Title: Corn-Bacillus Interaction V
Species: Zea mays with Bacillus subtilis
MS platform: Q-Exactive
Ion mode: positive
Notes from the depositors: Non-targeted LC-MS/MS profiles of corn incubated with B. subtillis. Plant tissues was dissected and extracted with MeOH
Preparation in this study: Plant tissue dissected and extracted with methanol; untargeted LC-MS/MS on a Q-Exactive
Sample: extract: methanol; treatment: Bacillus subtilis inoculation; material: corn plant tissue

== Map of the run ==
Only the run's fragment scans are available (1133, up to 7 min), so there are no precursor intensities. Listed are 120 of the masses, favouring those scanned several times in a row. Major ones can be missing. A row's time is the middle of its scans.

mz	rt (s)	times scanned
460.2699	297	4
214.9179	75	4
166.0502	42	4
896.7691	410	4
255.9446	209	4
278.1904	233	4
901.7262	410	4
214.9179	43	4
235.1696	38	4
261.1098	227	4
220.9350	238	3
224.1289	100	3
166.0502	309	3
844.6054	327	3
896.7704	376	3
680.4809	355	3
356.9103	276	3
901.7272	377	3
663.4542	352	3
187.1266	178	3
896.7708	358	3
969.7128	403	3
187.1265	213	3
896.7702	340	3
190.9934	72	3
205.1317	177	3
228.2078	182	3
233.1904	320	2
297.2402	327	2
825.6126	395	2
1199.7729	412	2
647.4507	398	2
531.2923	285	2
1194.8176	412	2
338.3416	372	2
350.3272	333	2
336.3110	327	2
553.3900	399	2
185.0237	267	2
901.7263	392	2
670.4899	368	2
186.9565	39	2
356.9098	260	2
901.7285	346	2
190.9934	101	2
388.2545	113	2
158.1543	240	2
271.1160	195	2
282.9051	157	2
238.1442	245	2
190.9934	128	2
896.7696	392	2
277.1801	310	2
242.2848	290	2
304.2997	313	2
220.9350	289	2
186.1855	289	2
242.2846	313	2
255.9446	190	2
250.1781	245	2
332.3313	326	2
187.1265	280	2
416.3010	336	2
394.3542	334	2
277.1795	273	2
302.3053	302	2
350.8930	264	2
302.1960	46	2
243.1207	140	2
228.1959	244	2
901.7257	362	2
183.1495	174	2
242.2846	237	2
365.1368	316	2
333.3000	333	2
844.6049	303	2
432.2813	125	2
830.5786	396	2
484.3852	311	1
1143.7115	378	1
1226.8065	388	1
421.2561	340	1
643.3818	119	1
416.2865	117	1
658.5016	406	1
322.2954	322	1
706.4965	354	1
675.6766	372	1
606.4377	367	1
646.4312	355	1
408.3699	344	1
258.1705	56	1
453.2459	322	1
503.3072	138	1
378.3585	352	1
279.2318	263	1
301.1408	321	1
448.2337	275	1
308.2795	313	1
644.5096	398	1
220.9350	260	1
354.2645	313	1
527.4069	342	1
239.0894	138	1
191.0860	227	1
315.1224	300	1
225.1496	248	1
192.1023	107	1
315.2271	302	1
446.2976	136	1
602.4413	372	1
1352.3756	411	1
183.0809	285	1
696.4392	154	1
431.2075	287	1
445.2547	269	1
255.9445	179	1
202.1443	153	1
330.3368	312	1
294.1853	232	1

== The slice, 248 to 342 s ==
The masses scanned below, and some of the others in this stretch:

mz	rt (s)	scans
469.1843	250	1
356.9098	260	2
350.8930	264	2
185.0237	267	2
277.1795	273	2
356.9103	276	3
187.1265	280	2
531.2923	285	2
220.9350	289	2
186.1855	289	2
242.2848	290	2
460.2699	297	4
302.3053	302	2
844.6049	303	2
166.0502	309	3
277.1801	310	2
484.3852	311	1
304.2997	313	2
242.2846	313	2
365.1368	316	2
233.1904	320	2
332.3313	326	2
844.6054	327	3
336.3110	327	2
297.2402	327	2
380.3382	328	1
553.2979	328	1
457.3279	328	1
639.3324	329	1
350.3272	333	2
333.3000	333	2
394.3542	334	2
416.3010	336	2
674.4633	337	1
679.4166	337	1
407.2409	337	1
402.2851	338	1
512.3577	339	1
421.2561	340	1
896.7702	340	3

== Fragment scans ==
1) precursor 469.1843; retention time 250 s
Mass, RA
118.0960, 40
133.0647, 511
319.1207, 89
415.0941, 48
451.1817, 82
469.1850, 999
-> Ion formula C24H30NaO8+; adduct and structure open. This ion alone may not settle the call. Confidence 0.96.
Annotated peaks: 469.1850 = C24H30NaO8+ precursor | 133.0647 = C9H9O+

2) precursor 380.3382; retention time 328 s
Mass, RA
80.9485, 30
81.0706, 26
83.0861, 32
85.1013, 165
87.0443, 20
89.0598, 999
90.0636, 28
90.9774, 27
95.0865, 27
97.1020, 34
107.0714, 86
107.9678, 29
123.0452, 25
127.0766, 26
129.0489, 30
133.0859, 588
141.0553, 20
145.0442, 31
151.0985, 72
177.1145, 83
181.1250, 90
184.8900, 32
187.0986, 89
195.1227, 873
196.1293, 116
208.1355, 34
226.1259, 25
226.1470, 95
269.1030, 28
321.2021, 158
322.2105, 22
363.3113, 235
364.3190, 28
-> [M+NH4]+ of C20H42O5; probably 3,6,9,12-Tetraoxatetracosan-1-ol, CCCCCCCCCCCCOCCOCCOCCOCCO or a near isomer. Confidence 0.80. Class: Organooxygen compounds.
Annotated peaks: 363.3113 = C20H43O5+ | 195.1227 = C8H19O5+ | 107.0714 = C4H11O3+ | 85.1013 = C6H13+

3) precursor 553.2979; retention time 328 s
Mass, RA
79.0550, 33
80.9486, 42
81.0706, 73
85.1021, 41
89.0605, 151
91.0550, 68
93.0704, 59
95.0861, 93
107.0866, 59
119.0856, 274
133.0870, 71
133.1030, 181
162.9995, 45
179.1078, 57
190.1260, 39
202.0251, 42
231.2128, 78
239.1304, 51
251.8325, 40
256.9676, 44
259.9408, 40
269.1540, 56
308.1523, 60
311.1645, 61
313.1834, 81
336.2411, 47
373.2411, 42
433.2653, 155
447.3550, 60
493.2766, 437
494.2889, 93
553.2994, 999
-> Precursor loses C2H4O2 to 493.2766.

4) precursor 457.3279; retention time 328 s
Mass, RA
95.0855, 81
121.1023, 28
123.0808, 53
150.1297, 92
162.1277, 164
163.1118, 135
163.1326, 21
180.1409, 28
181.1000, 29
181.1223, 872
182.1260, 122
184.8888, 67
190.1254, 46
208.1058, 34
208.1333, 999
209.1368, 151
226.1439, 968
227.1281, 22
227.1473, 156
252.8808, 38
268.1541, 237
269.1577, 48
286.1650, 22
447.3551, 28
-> Best ion formula, uncertain: C24H45N2O6+. Confidence 0.62.
Annotated peaks: 268.1541 = C14H22NO4+ | 226.1439 = C12H20NO3+ | 208.1333 = C12H18NO2+ | 181.1223 = C11H17O2+ | 163.1118 = C11H15O+ | 162.1277 = C11H16N+ | 123.0808 = C8H11O+ | 95.0855 = C7H11+

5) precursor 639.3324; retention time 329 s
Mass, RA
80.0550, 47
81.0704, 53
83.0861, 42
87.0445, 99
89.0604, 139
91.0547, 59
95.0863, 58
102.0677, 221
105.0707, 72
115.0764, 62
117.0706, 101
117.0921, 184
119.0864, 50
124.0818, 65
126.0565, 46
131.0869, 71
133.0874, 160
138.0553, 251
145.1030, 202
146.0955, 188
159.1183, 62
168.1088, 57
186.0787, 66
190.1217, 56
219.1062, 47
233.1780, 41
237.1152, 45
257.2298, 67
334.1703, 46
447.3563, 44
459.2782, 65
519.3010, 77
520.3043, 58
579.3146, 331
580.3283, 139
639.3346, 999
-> Not annotated.

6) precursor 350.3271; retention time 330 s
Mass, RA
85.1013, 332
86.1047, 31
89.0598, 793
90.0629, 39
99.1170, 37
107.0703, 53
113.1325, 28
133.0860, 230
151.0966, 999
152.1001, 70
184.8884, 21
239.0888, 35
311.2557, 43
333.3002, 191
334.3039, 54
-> [M+NH4]+ of C19H40O4; a weak lead is 2-[2-(2-tridecoxyethoxy)ethoxy]ethanol, CCCCCCCCCCCCCOCCOCCOCCO or something close to it. Confidence 0.57. Class: Organooxygen compounds.
Annotated peaks: 333.3002 = C19H41O4+ | 151.0966 = C6H15O4+ | 107.0703 = C4H11O3+ | 85.1013 = C6H13+

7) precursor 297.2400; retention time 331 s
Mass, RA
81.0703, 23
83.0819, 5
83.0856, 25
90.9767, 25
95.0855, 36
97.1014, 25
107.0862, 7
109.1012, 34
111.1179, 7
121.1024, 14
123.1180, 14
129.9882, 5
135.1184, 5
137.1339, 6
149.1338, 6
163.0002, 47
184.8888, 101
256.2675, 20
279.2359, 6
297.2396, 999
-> No annotation.

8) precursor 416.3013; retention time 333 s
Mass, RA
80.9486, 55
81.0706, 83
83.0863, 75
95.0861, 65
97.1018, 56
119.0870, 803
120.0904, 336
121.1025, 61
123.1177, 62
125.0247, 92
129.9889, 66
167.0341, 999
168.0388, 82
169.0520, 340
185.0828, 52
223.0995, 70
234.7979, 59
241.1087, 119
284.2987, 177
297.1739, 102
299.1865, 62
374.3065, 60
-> Ion formula C22H42NO6+; adduct and structure open. A better scan would help confirm this.

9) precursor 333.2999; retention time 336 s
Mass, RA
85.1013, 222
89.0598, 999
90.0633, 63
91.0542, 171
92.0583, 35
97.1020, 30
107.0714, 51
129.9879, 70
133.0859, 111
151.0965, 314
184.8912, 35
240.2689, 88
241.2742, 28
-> Appears at about the same time as scan 6, and together they fit one molecule, C19H40O4, as [M+NH4]+ there and [M+H]+ here. [M+H]+ of C19H40O4; a weak lead is 2-[2-(2-tridecoxyethoxy)ethoxy]ethanol, CCCCCCCCCCCCCOCCOCCOCCO or something close to it. Confidence 0.62. Class: Organooxygen compounds.
Annotated peaks: 151.0965 = C6H15O4+ | 107.0714 = C4H11O3+ | 91.0542 = C7H7+ | 85.1013 = C6H13+

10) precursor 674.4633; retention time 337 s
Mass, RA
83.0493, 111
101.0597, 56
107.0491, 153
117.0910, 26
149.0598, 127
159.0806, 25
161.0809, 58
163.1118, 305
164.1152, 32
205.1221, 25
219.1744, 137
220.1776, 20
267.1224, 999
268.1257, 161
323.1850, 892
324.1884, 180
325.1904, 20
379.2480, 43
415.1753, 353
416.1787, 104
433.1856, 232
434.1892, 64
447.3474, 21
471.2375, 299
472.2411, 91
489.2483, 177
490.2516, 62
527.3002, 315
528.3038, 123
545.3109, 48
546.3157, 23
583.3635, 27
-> [M+NH4]+ of C39H60O8, probably CC(C)(C)c1cc(CCC(=O)OCC(CO)(CO)COC(=O)CCc2cc(C(C)(C)C)c(O)c(C(C)(C)C)c2)cc(C(C)(C)C)c1O. Confidence 0.76. Class: Benzene and substituted derivatives.
Annotated peaks: 545.3109 = C31H45O8+ | 489.2483 = C27H37O8+ | 433.1856 = C23H29O8+ | 379.2480 = C22H35O5+ | 323.1850 = C18H27O5+ | 267.1224 = C14H19O5+ | 219.1744 = C15H23O+ | 163.1118 = C11H15O+ | 161.0809 = C7H13O4+ | 149.0598 = C9H9O2+ | 107.0491 = C7H7O+ hydroxybenzyl | 101.0597 = C5H9O2+ | 83.0493 = C5H7O+
Possible structures for C39H60O8 [M+NH4]+ (probability): CC(C)(C)c1cc(CCC(=O)OCC(CO)(CO)COC(=O)CCc2cc(C(C)(C)C)c(O)c(C(C)(C)C)c2)cc(C(C)(C)C)c1O: 76% | none of these: 24%

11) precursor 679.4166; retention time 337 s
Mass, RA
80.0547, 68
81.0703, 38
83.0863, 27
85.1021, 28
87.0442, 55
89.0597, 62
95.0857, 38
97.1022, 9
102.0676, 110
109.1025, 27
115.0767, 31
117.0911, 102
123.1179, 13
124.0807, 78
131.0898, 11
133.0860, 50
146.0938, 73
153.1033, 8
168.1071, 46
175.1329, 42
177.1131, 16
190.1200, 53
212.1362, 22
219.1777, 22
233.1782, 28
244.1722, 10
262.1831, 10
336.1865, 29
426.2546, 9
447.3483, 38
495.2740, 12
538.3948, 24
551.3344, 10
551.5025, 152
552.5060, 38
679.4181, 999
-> Elutes with scan 10, and together they fit one molecule, C39H60O8, as [M+NH4]+ there and [M+Na]+ here. So this ion is probably C39H60NaO8+.
Annotated peaks: 679.4181 = C39H60NaO8+ precursor | 175.1329 = C9H19O3+ | 123.1179 = C9H15+ | 117.0911 = C6H13O2+ | 115.0767 = C6H11O2+ | 109.1025 = C8H13+ | 97.1022 = C7H13+ | 95.0857 = C7H11+ | 87.0442 = C4H7O2+ | 85.1021 = C6H13+ | 83.0863 = C6H11+ | 81.0703 = C6H9+

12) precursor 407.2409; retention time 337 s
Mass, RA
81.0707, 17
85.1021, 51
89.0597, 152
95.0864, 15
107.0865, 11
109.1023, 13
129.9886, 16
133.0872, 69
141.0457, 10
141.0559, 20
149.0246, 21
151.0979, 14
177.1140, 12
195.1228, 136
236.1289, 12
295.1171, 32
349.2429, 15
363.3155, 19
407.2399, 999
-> Likely formula C21H36O6 ([M+Na]+, ion C21H36NaO6+). This ion alone may not settle the call. Confidence 0.71.
Annotated peaks: 407.2399 = C21H36NaO6+ precursor | 295.1171 = C13H20NaO6+ | 195.1228 = C8H19O5+ | 151.0979 = C6H15O4+ | 149.0246 = C8H5O3+ | 141.0559 = C7H9O3+ | 109.1023 = C8H13+ | 107.0865 = C8H11+ | 95.0864 = C7H11+ | 85.1021 = C6H13+ | 81.0707 = C6H9+

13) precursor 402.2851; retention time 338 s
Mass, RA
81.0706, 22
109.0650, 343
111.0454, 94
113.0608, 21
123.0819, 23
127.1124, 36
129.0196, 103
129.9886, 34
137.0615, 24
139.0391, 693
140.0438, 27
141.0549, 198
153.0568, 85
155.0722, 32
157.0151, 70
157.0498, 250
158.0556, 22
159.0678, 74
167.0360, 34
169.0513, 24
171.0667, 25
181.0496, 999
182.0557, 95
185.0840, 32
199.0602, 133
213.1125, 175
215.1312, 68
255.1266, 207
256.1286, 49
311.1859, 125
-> Appears at about the same time as scan 12, and the two masses fit one molecule, C21H36O6, as [M+Na]+ there and [M+NH4]+ here. The ion is then C21H40NO6+.
Annotated peaks: 213.1125 = C11H17O4+ | 199.0602 = C9H11O5+ | 181.0496 = C9H9O4+ | 157.0498 = C7H9O4+ | 141.0549 = C7H9O3+ | 139.0391 = C7H7O3+ | 129.0196 = C5H5O4+ | 111.0454 = C6H7O2+ | 109.0650 = C7H9O+

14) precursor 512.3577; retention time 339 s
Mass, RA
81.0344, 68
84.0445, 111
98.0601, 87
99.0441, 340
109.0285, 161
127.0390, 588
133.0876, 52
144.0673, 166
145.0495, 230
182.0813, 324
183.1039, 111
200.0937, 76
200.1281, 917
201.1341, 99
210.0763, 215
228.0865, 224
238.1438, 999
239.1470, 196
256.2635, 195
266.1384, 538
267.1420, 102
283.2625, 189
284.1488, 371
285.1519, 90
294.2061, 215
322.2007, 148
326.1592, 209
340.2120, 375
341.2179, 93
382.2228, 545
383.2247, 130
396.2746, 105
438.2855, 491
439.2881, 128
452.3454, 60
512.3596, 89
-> Best ion formula, uncertain: C28H50NO7+. Confidence 0.64.
Annotated peaks: 512.3596 = C28H50NO7+ precursor | 438.2855 = C24H40NO6+ | 396.2746 = C22H38NO5+ | 382.2228 = C20H32NO6+ | 340.2120 = C18H30NO5+ | 326.1592 = C16H24NO6+ | 322.2007 = C18H28NO4+ | 294.2061 = C17H28NO3+ | 284.1488 = C14H22NO5+ | 283.2625 = C18H35O2+ | 266.1384 = C14H20NO4+ | 256.2635 = C16H34NO+ | 238.1438 = C13H20NO3+ | 228.0865 = C10H14NO5+ | 210.0763 = C10H12NO4+ | 200.1281 = C10H18NO3+ | 182.0813 = C9H12NO3+ | 145.0495 = C6H9O4+ | 127.0390 = C6H7O3+ | 109.0285 = C6H5O2+ | 99.0441 = C5H7O2+ | 98.0601 = C5H8NO+ | 84.0445 = C4H6NO+ | 81.0344 = C5H5O+

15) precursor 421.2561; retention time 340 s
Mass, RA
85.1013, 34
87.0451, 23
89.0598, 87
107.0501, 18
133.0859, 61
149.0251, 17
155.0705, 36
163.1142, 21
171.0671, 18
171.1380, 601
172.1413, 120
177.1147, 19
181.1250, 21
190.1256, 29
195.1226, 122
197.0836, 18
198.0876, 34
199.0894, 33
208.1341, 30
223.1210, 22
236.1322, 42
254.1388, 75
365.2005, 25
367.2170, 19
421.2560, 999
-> Likely formula C22H38O6 ([M+Na]+, ion C22H38NaO6+). This ion alone may not settle the call. Confidence 0.90.
Annotated peaks: 421.2560 = C22H38NaO6+ precursor | 195.1226 = C8H19O5+ | 171.1380 = C10H19O2+ | 155.0705 = C8H11O3+ | 85.1013 = C6H13+

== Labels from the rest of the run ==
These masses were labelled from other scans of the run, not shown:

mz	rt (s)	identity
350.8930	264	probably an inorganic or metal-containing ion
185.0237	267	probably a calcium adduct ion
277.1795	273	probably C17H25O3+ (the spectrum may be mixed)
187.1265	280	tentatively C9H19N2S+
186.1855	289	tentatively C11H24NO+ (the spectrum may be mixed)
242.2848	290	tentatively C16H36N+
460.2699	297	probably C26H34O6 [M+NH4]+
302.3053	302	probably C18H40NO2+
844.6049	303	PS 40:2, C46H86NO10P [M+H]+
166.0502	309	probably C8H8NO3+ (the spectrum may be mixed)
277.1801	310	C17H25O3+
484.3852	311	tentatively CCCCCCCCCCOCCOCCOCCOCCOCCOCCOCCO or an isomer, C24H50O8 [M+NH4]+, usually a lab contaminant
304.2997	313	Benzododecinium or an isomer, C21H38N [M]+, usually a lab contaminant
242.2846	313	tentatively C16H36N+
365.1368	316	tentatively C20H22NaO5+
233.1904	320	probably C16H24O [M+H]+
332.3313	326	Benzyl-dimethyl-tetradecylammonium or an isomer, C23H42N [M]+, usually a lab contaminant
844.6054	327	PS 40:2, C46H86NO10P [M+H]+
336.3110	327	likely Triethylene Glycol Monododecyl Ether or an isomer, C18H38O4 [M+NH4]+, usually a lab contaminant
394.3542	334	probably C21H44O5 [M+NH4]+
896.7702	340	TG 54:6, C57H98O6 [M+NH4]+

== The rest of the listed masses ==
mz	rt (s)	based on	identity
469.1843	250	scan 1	probably C24H30NaO8+
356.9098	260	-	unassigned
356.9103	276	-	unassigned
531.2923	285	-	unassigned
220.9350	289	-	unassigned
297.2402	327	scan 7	unassigned
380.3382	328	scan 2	likely 3,6,9,12-Tetraoxatetracosan-1-ol or an isomer, C20H42O5 [M+NH4]+, usually a lab contaminant
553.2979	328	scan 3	unassigned
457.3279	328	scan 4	tentatively C24H45N2O6+
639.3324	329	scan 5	unassigned
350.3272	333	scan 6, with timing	probably [M+NH4]+ of the molecule that gives 333.3000 (tentatively 2-[2-(2-tridecoxyethoxy)ethoxy]ethanol or an isomer), usually a lab contaminant
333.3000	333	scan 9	tentatively 2-[2-(2-tridecoxyethoxy)ethoxy]ethanol or an isomer, C19H40O4 [M+H]+, usually a lab contaminant
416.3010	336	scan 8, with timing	probably [M+NH4]+ of the molecule that gives 421.2561 (C22H38O6)
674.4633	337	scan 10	likely CC(C)(C)c1cc(CCC(=O)OCC(CO)(CO)COC(=O)CCc2cc(C(C)(C)C)c(O)c(C(C)(C)C)c2)cc(C(C)(C)C)c1O, C39H60O8 [M+NH4]+, usually a lab contaminant
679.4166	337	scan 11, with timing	probably [M+Na]+ of the molecule that gives 674.4633 (C39H60O8), usually a lab contaminant
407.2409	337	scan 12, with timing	probably [M+Na]+ of the molecule that gives 402.2851 (C21H36O6)
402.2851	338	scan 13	probably C21H36O6 [M+NH4]+
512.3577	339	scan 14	tentatively C28H50NO7+
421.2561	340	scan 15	probably C22H38O6 [M+Na]+

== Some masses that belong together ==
- At 333 s, 2 masses probably come from one molecule, tentatively 2-[2-(2-tridecoxyethoxy)ethoxy]ethanol or an isomer (C19H40O4), usually a lab contaminant: 333.3000 [M+H]+ and 350.3272 [M+NH4]+.
- At 337 s, 2 masses probably come from one molecule, likely CC(C)(C)c1cc(CCC(=O)OCC(CO)(CO)COC(=O)CCc2cc(C(C)(C)C)c(O)c(C(C)(C)C)c2)cc(C(C)(C)C)c1O (C39H60O8), usually a lab contaminant: 674.4633 [M+NH4]+ and 679.4166 [M+Na]+.
- At 338 s, 2 masses probably come from one molecule, C21H36O6: 402.2851 [M+NH4]+ and 407.2409 [M+Na]+.
- At 340 s, 2 masses probably come from one molecule, C22H38O6: 421.2561 [M+Na]+ and 416.3010 [M+NH4]+.